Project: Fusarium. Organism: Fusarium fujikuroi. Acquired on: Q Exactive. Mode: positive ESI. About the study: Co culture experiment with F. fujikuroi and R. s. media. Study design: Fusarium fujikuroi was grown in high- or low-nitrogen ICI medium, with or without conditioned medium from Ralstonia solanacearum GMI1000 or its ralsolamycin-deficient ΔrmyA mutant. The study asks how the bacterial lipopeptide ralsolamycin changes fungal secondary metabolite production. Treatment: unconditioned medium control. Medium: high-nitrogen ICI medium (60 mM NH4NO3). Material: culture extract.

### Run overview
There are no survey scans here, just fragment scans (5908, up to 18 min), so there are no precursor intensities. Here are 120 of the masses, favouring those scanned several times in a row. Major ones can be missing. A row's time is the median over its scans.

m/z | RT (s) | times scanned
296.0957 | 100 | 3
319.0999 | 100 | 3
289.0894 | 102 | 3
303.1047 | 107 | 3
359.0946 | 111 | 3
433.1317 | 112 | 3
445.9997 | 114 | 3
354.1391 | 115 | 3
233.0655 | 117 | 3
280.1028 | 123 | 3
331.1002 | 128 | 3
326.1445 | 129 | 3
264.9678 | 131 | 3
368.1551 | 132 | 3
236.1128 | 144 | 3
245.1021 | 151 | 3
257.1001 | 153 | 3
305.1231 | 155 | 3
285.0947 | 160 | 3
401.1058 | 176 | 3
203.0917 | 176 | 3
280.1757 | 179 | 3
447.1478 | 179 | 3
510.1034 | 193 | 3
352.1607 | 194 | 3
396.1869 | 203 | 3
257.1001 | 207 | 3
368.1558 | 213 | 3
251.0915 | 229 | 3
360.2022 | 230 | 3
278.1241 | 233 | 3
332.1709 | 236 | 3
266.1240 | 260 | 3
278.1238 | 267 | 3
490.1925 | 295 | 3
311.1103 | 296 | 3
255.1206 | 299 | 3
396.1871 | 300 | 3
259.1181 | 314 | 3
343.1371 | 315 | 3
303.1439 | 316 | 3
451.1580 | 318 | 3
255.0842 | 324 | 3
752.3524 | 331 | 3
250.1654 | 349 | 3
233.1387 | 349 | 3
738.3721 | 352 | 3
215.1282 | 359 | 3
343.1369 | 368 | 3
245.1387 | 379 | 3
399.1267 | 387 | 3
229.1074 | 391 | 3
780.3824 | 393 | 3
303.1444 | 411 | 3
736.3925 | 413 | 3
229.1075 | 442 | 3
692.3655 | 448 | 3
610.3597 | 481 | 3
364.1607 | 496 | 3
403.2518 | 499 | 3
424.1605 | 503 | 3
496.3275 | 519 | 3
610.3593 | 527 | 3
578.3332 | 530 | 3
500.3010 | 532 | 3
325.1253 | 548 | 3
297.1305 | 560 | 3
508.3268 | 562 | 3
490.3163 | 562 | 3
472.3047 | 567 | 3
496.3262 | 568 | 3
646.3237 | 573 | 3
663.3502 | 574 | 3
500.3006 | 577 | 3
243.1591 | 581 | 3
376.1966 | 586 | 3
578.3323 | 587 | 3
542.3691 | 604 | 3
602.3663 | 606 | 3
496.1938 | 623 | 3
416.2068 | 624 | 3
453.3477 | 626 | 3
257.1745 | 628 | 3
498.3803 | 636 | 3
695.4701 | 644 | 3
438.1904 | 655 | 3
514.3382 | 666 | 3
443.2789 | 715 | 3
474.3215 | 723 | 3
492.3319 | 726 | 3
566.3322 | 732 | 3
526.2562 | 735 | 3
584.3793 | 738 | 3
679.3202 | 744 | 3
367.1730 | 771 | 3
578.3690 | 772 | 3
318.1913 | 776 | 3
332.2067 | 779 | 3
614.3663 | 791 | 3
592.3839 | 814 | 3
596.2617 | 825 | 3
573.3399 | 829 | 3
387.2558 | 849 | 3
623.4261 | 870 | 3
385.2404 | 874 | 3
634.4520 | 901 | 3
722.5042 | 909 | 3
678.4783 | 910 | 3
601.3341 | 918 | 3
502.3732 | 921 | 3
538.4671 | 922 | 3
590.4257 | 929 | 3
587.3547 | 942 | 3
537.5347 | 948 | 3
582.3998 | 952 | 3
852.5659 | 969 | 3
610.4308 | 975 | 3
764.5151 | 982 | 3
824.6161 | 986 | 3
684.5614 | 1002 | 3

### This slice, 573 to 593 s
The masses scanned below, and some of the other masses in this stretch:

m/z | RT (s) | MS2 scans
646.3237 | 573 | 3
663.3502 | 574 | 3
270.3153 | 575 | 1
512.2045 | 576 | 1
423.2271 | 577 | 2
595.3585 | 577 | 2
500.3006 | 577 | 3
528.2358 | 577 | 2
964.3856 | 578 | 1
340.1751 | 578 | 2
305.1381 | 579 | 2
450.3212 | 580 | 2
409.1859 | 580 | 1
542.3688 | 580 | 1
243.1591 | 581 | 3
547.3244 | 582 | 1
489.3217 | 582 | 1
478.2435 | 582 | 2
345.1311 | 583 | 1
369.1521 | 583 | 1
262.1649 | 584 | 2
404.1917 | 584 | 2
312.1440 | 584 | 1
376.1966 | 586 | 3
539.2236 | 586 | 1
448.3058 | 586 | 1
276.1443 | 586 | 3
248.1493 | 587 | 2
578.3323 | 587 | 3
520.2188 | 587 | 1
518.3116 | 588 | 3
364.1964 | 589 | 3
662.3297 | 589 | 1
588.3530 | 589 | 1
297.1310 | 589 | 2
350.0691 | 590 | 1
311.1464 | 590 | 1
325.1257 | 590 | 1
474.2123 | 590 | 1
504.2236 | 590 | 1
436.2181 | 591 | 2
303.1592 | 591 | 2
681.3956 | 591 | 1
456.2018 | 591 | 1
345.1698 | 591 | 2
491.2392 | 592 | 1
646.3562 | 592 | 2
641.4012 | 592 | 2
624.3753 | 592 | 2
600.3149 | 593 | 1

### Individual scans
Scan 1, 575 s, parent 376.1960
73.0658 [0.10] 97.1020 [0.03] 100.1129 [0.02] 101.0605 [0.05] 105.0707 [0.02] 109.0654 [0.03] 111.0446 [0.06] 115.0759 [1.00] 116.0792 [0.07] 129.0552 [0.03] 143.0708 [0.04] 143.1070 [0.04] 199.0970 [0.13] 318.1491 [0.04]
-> Ion formula probably C17H30NO8+.
Fragment ions: 73.0658 C4H9O+; 101.0605 C5H9O2+; 111.0446 C6H7O2+; 115.0759 C6H11O2+; 199.0970 C10H15O4+

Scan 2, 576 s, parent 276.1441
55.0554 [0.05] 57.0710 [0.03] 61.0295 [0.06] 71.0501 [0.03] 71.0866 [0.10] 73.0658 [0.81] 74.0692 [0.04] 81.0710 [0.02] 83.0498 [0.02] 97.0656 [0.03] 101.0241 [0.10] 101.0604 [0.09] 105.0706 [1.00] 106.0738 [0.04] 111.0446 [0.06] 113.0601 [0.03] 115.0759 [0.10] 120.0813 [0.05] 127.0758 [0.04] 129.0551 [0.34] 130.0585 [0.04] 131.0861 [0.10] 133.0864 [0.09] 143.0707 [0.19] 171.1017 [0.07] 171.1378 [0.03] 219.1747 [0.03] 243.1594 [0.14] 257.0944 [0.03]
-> Likely formula C12H18O6 ([M+NH4]+, ion C12H22NO6+).
Fragment ions: 55.0554 C4H7+; 61.0295 C2H5O2+; 71.0866 C5H11+; 73.0658 C4H9O+; 101.0241 C4H5O3+; 101.0604 C5H9O2+; 105.0706 C8H9+; 111.0446 C6H7O2+; 115.0759 C6H11O2+; 129.0551 C6H9O3+; 131.0861 C10H11+; 133.0864 C6H13O3+; 171.1017 C9H15O3+

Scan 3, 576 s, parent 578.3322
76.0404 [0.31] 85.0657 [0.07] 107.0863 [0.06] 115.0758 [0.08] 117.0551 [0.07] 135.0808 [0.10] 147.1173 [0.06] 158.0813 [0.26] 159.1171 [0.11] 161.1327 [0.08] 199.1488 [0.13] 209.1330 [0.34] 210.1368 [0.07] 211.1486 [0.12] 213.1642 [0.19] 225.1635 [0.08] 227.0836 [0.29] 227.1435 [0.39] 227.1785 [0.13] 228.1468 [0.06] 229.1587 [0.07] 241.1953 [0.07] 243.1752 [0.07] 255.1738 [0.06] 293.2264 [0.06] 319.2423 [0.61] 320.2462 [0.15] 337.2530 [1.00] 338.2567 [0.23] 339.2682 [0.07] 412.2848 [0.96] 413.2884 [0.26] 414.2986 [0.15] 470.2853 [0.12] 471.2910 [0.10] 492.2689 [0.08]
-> Fragments with one fitting formula: 161.1327 C12H17+, 159.1171 C12H15+, 147.1173 C11H15+, 117.0551 C5H9O3+, 107.0863 C8H11+, 85.0657 C5H9O+, 76.0404 C2H6NO2+.

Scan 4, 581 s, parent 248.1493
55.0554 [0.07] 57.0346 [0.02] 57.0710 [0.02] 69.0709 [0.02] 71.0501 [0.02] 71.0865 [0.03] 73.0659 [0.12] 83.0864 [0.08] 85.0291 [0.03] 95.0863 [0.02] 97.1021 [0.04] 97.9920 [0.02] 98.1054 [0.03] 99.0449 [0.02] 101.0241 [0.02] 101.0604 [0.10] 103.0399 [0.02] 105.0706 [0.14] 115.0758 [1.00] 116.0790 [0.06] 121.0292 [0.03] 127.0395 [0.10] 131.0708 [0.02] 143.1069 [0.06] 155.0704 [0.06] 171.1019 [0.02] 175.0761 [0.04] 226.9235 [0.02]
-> Likely formula C11H18O5 ([M+NH4]+, ion C11H22NO5+).
Fragment ions: 55.0554 C4H7+; 73.0659 C4H9O+; 83.0864 C6H11+; 101.0604 C5H9O2+; 105.0706 C8H9+; 115.0758 C6H11O2+; 127.0395 C6H7O3+; 143.1069 C8H15O2+; 155.0704 C8H11O3+

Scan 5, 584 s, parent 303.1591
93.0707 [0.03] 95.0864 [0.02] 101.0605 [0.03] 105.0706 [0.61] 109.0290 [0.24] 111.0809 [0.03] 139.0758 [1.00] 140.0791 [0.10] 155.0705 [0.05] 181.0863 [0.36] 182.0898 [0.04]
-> Likely formula C18H22O4 ([M+H]+, ion C18H23O4+).
Fragment ions: 105.0706 C8H9+; 109.0290 C6H5O2+; 139.0758 C8H11O2+; 155.0705 C8H11O3+; 181.0863 C10H13O3+

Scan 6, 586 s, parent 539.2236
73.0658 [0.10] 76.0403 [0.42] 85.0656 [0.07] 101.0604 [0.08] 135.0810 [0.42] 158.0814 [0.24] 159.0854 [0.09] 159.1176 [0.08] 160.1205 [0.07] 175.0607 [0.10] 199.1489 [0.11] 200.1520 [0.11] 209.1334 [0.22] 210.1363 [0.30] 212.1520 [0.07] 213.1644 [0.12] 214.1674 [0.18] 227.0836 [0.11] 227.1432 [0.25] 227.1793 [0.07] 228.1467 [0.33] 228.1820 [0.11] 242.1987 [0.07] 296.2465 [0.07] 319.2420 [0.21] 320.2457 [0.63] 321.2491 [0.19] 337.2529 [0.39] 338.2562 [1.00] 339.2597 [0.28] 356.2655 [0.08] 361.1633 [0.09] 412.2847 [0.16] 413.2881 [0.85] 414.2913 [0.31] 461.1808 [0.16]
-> Precursor loses C6H6 to 461.1808. Fragments with one fitting formula: 159.1176 C12H15+, 135.0810 C9H11O+, 101.0604 C5H9O2+, 85.0656 C5H9O+, 76.0403 C2H6NO2+, 73.0658 C4H9O+.

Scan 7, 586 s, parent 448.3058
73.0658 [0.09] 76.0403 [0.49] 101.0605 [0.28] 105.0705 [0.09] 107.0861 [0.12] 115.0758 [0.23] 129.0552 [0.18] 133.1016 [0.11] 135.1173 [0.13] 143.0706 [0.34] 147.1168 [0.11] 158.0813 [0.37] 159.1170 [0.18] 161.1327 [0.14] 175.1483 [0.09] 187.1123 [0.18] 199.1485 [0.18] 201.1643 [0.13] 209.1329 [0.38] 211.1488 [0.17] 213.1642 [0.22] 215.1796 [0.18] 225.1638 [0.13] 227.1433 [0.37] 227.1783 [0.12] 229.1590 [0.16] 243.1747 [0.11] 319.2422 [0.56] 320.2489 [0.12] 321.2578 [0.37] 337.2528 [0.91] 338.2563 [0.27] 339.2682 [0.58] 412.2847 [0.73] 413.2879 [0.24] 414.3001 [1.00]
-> The ion is C26H42NO5+.
Fragment ions: 73.0658 C4H9O+; 76.0403 C2H6NO2+; 101.0605 C5H9O2+; 105.0705 C8H9+; 107.0861 C8H11+; 115.0758 C6H11O2+; 129.0552 C6H9O3+; 133.1016 C10H13+; 135.1173 C10H15+; 147.1168 C11H15+; 158.0813 C7H12NO3+; 159.1170 C12H15+; 161.1327 C12H17+; 175.1483 C13H19+; 187.1123 C13H15O+; 199.1485 C15H19+; 201.1643 C15H21+; 209.1329 C16H17+; 211.1488 C16H19+; 213.1642 C16H21+; 215.1796 C16H23+; 225.1638 C17H21+; 227.1433 C16H19O+; 229.1590 C16H21O+; 243.1747 C17H23O+; 319.2422 C24H31+; 321.2578 C24H33+; 337.2528 C24H33O+; 339.2682 C24H35O+; 412.2847 C26H38NO3+

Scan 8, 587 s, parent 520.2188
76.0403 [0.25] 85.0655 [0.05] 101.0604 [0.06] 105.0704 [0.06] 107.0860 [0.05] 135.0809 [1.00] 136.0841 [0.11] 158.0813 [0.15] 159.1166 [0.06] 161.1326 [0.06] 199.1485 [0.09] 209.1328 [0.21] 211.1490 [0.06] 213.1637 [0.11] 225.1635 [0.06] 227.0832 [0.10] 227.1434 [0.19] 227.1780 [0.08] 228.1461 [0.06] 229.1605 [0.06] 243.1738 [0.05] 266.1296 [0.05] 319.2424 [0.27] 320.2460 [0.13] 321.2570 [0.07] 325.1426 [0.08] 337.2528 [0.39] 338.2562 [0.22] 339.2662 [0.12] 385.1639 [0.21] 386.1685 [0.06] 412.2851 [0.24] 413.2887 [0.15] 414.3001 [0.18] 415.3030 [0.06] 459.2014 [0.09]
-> Fragments with one fitting formula: 161.1326 C12H17+, 159.1166 C12H15+, 107.0860 C8H11+, 105.0704 C8H9+, 101.0604 C5H9O2+, 85.0655 C5H9O+, 76.0403 C2H6NO2+.

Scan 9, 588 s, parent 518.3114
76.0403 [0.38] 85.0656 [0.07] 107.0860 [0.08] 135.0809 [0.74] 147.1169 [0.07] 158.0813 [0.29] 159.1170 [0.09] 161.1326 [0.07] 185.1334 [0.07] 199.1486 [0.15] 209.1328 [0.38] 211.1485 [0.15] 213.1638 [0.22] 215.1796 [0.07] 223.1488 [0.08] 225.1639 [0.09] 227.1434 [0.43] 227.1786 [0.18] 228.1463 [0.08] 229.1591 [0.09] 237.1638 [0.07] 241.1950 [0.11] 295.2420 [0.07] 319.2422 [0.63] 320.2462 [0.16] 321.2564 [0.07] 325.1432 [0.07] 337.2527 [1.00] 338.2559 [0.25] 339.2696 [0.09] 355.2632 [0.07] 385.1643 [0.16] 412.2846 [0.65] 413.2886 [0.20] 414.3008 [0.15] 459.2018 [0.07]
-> Candidate ion formulas, none certain: C29H44NO7+ 0.72. If C29H44NO7+: assigned product ions: 414.3008 C26H40NO3+, 412.2846 C26H38NO3+, 355.2632 C24H35O2+, 339.2696 C24H35O+, 337.2527 C24H33O+, 319.2422 C24H31+, 295.2420 C22H31+, 241.1950 C18H25+, 237.1638 C18H21+, 229.1591 C16H21O+, 227.1434 C16H19O+, 225.1639 C17H21+, 223.1488 C17H19+, 215.1796 C16H23+, 213.1638 C16H21+, 211.1485 C16H19+, 209.1328 C16H17+, 199.1486 C15H19+, 185.1334 C14H17+, 161.1326 C12H17+, 159.1170 C12H15+, 158.0813 C7H12NO3+, 147.1169 C11H15+, 135.0809 C9H11O+, 107.0860 C8H11+, 85.0656 C5H9O+, 76.0403 C2H6NO2+. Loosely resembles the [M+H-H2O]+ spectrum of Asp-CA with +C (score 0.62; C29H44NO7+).

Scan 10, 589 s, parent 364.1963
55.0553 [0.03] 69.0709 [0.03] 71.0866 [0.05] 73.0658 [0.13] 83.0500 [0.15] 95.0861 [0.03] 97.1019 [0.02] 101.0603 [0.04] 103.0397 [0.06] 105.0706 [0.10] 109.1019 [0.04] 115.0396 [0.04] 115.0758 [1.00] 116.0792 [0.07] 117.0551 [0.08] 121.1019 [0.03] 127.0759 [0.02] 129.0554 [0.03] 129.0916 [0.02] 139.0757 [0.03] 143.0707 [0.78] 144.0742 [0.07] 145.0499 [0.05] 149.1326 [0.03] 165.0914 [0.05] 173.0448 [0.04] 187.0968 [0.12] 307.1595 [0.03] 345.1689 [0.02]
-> Likely formula C16H26O8 ([M+NH4]+, ion C16H30NO8+).
Fragment ions: 71.0866 C5H11+; 73.0658 C4H9O+; 83.0500 C5H7O+; 101.0603 C5H9O2+; 103.0397 C4H7O3+; 105.0706 C8H9+; 115.0396 C5H7O3+; 115.0758 C6H11O2+; 117.0551 C5H9O3+; 145.0499 C6H9O4+; 165.0914 C10H13O2+; 173.0448 C7H9O5+; 187.0968 C9H15O4+

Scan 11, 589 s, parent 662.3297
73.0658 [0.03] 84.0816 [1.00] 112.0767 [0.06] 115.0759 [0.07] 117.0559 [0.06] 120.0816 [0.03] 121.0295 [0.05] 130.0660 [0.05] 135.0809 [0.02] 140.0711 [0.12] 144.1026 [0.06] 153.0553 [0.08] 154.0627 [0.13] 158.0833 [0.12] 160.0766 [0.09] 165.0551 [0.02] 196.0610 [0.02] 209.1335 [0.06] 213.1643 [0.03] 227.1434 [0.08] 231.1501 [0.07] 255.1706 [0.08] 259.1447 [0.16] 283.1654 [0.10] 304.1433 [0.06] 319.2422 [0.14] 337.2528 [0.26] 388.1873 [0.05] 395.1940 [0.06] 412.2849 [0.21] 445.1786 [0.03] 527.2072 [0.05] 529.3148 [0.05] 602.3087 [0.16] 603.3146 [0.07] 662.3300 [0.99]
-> Ion formula probably C33H53KNO10+. This ion alone may not settle the call.
Fragment ions: 84.0816 C5H10N+; 112.0767 C6H10NO+; 115.0759 C6H11O2+; 117.0559 C5H9O3+; 121.0295 C7H5O2+; 130.0660 C9H8N+; 140.0711 C7H10NO2+; 144.1026 C7H14NO2+; 153.0553 C8H9O3+; 154.0627 C6H13KNO+; 160.0766 C10H10NO+; 209.1335 C16H17+; 227.1434 C16H19O+; 395.1940 C17H31O10+; 602.3087 C31H49KNO8+; 662.3300 C33H53KNO10+ (precursor)

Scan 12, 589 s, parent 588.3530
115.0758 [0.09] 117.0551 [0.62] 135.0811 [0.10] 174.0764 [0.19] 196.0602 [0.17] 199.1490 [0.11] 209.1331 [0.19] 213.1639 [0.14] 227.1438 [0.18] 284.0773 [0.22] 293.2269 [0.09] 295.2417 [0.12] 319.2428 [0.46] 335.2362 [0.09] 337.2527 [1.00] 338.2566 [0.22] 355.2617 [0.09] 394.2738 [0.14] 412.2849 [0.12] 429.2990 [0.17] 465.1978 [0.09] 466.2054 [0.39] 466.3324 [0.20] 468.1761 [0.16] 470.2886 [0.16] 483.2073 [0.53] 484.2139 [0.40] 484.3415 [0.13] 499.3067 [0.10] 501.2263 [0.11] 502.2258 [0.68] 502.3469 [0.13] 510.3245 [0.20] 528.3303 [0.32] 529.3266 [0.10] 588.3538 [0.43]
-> Ion formula probably C33H50NO8+.
Fragment ions: 115.0758 C6H11O2+; 117.0551 C5H9O3+; 135.0811 C9H11O+; 174.0764 C7H12NO4+; 196.0602 C9H10NO4+; 199.1490 C15H19+; 209.1331 C16H17+; 213.1639 C16H21+; 227.1438 C16H19O+; 284.0773 C12H14NO7+; 293.2269 C22H29+; 295.2417 C22H31+; 319.2428 C24H31+; 337.2527 C24H33O+; 394.2738 C26H36NO2+; 412.2849 C26H38NO3+; 466.3324 C30H44NO3+; 470.2886 C25H42O8+•; 499.3067 C30H43O6+; 510.3245 C31H44NO5+; 588.3538 C33H50NO8+ (precursor)

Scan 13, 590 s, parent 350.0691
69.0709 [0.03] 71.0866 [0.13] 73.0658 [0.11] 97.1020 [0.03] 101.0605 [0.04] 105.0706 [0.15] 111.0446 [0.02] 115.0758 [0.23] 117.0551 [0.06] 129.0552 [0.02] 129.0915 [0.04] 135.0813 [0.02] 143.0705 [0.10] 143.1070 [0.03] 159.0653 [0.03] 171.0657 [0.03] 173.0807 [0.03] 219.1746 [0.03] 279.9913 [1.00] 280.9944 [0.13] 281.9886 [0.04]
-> Candidate ion formulas, none certain: C16H16NO6S+ 0.73. Top candidate: [M+H]+ of C16H15NO6S. If C16H16NO6S+: assigned ions: 279.9913 C11H6NO6S+, 117.0551 C5H9O3+, 115.0758 C6H11O2+, 105.0706 C8H9+, 101.0605 C5H9O2+, 73.0658 C4H9O+.

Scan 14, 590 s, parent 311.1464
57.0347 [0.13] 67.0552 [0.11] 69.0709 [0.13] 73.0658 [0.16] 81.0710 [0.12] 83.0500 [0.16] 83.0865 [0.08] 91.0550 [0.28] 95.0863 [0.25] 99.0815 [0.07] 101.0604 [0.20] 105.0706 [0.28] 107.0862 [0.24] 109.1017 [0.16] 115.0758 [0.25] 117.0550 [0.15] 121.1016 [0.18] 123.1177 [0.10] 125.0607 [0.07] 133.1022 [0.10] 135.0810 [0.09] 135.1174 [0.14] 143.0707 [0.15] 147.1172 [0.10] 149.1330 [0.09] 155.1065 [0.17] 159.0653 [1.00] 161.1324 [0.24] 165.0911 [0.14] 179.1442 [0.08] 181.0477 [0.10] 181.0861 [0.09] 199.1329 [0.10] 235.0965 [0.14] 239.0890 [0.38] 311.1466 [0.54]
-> Ion formula probably C14H24NaO6+.
Fragment ions: 67.0552 C5H7+; 69.0709 C5H9+; 73.0658 C4H9O+; 81.0710 C6H9+; 83.0500 C5H7O+; 83.0865 C6H11+; 91.0550 C7H7+; 95.0863 C7H11+; 99.0815 C6H11O+; 101.0604 C5H9O2+; 105.0706 C8H9+; 107.0862 C8H11+; 109.1017 C8H13+; 115.0758 C6H11O2+; 117.0550 C5H9O3+; 121.1016 C9H13+; 123.1177 C9H15+; 125.0607 C7H9O2+; 133.1022 C10H13+; 135.0810 C9H11O+; 135.1174 C10H15+; 147.1172 C11H15+; 149.1330 C11H17+; 155.1065 C9H15O2+; 159.0653 C7H11O4+; 161.1324 C12H17+; 165.0911 C10H13O2+; 179.1442 C12H19O+; 181.0477 C7H10NaO4+; 181.0861 C10H13O3+; 199.1329 C11H19O3+; 239.0890 C10H16NaO5+; 311.1466 C14H24NaO6+ (precursor)

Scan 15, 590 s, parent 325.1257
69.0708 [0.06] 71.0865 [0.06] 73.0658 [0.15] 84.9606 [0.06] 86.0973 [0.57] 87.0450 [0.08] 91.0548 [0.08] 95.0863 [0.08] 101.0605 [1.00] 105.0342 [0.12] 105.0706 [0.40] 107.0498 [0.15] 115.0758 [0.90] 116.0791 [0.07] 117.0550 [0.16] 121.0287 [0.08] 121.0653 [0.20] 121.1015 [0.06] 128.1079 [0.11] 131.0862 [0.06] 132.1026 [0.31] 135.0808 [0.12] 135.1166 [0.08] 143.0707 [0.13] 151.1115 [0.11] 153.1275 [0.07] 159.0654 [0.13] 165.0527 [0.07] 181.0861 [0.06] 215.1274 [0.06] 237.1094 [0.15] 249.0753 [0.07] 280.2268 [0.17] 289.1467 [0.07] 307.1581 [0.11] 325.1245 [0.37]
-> Fragments with one fitting formula: 135.1166 C10H15+, 132.1026 C6H14NO2+, 131.0862 C10H11+, 121.1015 C9H13+, 121.0653 C8H9O+, 117.0550 C5H9O3+, 107.0498 C7H7O+, 105.0706 C8H9+, 101.0605 C5H9O2+, 95.0863 C7H11+, 91.0548 C7H7+, 87.0450 C4H7O2+, 86.0973 C5H12N+, 73.0658 C4H9O+, 71.0865 C5H11+, 69.0708 C5H9+. Commonly read as 86.0973 (leucine or isoleucine immonium), though other structures fit.

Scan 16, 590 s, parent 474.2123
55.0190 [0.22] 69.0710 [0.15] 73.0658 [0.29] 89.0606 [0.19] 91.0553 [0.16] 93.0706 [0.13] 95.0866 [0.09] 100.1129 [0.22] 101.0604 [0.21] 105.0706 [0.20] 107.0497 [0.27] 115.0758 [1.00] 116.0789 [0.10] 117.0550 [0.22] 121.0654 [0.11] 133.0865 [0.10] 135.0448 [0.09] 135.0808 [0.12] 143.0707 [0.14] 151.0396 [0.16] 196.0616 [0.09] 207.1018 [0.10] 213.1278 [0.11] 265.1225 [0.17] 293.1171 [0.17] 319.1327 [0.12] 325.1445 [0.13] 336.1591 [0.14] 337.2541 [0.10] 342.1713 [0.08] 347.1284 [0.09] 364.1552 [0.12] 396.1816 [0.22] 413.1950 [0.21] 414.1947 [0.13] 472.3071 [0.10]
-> Ion formula probably C25H32NO8+.
Fragment ions: 55.0190 C3H3O+; 69.0710 C5H9+; 73.0658 C4H9O+; 89.0606 C4H9O2+; 91.0553 C7H7+; 93.0706 C7H9+; 95.0866 C7H11+; 100.1129 C6H14N+; 101.0604 C5H9O2+; 105.0706 C8H9+; 107.0497 C7H7O+; 115.0758 C6H11O2+; 117.0550 C5H9O3+; 121.0654 C8H9O+; 133.0865 C6H13O3+; 135.0448 C8H7O2+; 135.0808 C9H11O+; 151.0396 C8H7O3+; 196.0616 C9H10NO4+; 207.1018 C12H15O3+; 213.1278 C15H17O+; 265.1225 C18H17O2+; 293.1171 C19H17O3+; 325.1445 C20H21O4+; 336.1591 C21H22NO3+; 342.1713 C20H24NO4+; 347.1284 C22H19O4+; 364.1552 C22H22NO4+; 396.1816 C23H26NO5+; 414.1947 C23H28NO6+

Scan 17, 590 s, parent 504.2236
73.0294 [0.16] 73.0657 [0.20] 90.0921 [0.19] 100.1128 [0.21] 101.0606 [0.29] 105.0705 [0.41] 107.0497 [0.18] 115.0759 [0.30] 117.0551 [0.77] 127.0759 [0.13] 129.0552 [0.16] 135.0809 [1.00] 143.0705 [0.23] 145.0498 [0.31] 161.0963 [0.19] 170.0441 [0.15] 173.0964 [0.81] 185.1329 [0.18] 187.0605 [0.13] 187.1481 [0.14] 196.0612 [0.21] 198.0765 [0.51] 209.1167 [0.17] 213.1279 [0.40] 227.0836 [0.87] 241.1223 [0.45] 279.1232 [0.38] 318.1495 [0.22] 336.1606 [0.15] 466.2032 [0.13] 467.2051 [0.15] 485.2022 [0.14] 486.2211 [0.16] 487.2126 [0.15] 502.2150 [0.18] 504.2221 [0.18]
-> Fragments with one fitting formula: 129.0552 C6H9O3+, 117.0551 C5H9O3+, 115.0759 C6H11O2+, 107.0497 C7H7O+, 105.0705 C8H9+, 101.0606 C5H9O2+, 100.1128 C6H14N+, 90.0921 C4H12NO+, 73.0657 C4H9O+, 73.0294 C3H5O2+.

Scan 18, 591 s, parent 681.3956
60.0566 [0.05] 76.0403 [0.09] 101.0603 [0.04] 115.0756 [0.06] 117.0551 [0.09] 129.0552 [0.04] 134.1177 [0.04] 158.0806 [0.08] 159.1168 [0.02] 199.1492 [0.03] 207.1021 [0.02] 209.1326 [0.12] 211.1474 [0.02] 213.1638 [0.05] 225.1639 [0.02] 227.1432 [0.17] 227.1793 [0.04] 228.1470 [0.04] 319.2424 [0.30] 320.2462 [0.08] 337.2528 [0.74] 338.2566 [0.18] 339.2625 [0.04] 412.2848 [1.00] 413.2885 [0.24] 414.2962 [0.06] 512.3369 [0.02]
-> Fragments with one fitting formula: 117.0551 C5H9O3+, 76.0403 C2H6NO2+.

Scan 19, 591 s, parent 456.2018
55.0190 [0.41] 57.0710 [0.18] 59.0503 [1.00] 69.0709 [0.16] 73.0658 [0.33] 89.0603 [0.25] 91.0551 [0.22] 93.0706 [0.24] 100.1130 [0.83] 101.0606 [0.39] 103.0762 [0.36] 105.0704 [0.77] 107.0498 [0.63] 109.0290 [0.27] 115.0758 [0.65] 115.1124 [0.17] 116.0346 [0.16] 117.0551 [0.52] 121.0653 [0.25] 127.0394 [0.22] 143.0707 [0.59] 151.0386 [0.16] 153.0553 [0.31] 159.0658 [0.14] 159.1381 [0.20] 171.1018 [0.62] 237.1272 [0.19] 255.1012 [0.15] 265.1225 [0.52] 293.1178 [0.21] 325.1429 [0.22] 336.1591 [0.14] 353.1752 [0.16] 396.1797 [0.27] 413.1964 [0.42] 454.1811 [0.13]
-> Ion formula probably C25H30NO7+. A better scan would help confirm this.
Fragment ions: 55.0190 C3H3O+; 57.0710 C4H9+; 59.0503 C3H7O+; 69.0709 C5H9+; 73.0658 C4H9O+; 91.0551 C7H7+; 93.0706 C7H9+; 100.1130 C6H14N+; 101.0606 C5H9O2+; 103.0762 C5H11O2+; 105.0704 C8H9+; 107.0498 C7H7O+; 109.0290 C6H5O2+; 115.0758 C6H11O2+; 115.1124 C7H15O+; 116.0346 C4H6NO3+; 117.0551 C5H9O3+; 121.0653 C8H9O+; 127.0394 C6H7O3+; 151.0386 C8H7O3+; 153.0553 C8H9O3+; 159.0658 C7H11O4+; 159.1381 C9H19O2+; 171.1018 C9H15O3+; 237.1272 C17H17O+; 255.1012 C16H15O3+; 265.1225 C18H17O2+; 293.1178 C19H17O3+; 325.1429 C20H21O4+; 336.1591 C21H22NO3+; 353.1752 C22H25O4+; 413.1964 C24H29O6+

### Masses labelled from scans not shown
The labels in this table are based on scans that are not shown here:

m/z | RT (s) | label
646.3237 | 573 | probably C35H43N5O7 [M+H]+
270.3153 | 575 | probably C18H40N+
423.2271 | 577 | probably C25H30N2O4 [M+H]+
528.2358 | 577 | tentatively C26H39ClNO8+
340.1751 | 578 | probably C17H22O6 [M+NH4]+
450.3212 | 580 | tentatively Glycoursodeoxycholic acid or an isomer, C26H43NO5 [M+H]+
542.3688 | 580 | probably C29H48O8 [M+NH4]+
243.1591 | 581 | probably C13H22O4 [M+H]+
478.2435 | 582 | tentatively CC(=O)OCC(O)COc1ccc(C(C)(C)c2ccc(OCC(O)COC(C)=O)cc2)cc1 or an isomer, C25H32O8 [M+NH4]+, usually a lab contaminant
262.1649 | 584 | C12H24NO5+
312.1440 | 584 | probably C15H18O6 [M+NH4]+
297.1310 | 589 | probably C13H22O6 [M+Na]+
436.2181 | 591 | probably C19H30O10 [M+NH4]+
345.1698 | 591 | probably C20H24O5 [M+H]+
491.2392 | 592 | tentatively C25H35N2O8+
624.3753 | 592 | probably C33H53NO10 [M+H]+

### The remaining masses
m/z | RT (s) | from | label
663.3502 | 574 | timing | probably [M+NH4]+ of the molecule that gives 646.3237 (C35H43N5O7)
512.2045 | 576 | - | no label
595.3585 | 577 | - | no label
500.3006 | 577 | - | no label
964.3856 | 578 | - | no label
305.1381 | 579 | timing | probably [M+H-H2O]+ of the molecule that gives 340.1751 (C17H22O6)
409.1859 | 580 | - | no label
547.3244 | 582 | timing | probably [M+Na]+ of the molecule that gives 542.3688 (C29H48O8)
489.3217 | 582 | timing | probably [M+H-2H2O]+ of the molecule that gives 542.3688 (C29H48O8)
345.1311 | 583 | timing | probably [M+Na]+ of the molecule that gives 340.1751 (C17H22O6)
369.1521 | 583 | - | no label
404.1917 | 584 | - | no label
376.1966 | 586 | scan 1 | tentatively C17H30NO8+
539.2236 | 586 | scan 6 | no label
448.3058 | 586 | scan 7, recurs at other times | C26H42NO5+ (perhaps background, or a peak's tail)
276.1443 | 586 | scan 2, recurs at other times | probably C12H18O6 [M+NH4]+ (perhaps background, or a peak's tail)
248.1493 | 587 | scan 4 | probably C11H18O5 [M+NH4]+
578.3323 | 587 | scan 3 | no label
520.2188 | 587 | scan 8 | no label
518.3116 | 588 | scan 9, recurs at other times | no label (perhaps background, or a peak's tail)
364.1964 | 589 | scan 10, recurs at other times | probably C16H26O8 [M+NH4]+ (perhaps background, or a peak's tail)
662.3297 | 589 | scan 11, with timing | probably [M+K]+ of the molecule that gives 624.3753 (C33H53NO10)
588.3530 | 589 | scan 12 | tentatively C33H50NO8+
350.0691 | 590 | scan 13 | no label
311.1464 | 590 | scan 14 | tentatively C14H24NaO6+
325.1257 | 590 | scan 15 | no label
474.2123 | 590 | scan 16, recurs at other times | tentatively C25H32NO8+ (perhaps background, or a peak's tail)
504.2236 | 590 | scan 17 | no label
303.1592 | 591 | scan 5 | probably C18H22O4 [M+H]+
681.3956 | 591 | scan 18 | no label
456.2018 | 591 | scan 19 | tentatively C25H30NO7+
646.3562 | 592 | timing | probably [M+Na]+ of the molecule that gives 624.3753 (C33H53NO10)
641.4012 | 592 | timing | probably [M+NH4]+ of the molecule that gives 624.3753 (C33H53NO10)
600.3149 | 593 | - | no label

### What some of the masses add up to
- At 573 s, 2 masses probably come from one molecule, C35H43N5O7: 646.3237 [M+H]+ and 663.3502 [M+NH4]+.
- At 578 s, 3 masses probably come from one molecule, C17H22O6: 340.1751 [M+NH4]+, 345.1311 [M+Na]+ and 305.1381 [M+H-H2O]+.
- At 580 s, 3 masses probably come from one molecule, C29H48O8: 542.3688 [M+NH4]+, 547.3244 [M+Na]+ and 489.3217 [M+H-2H2O]+.
- At 592 s, 4 masses probably come from one molecule, C33H53NO10: 624.3753 [M+H]+, 646.3562 [M+Na]+, 641.4012 [M+NH4]+ and 662.3297 [M+K]+.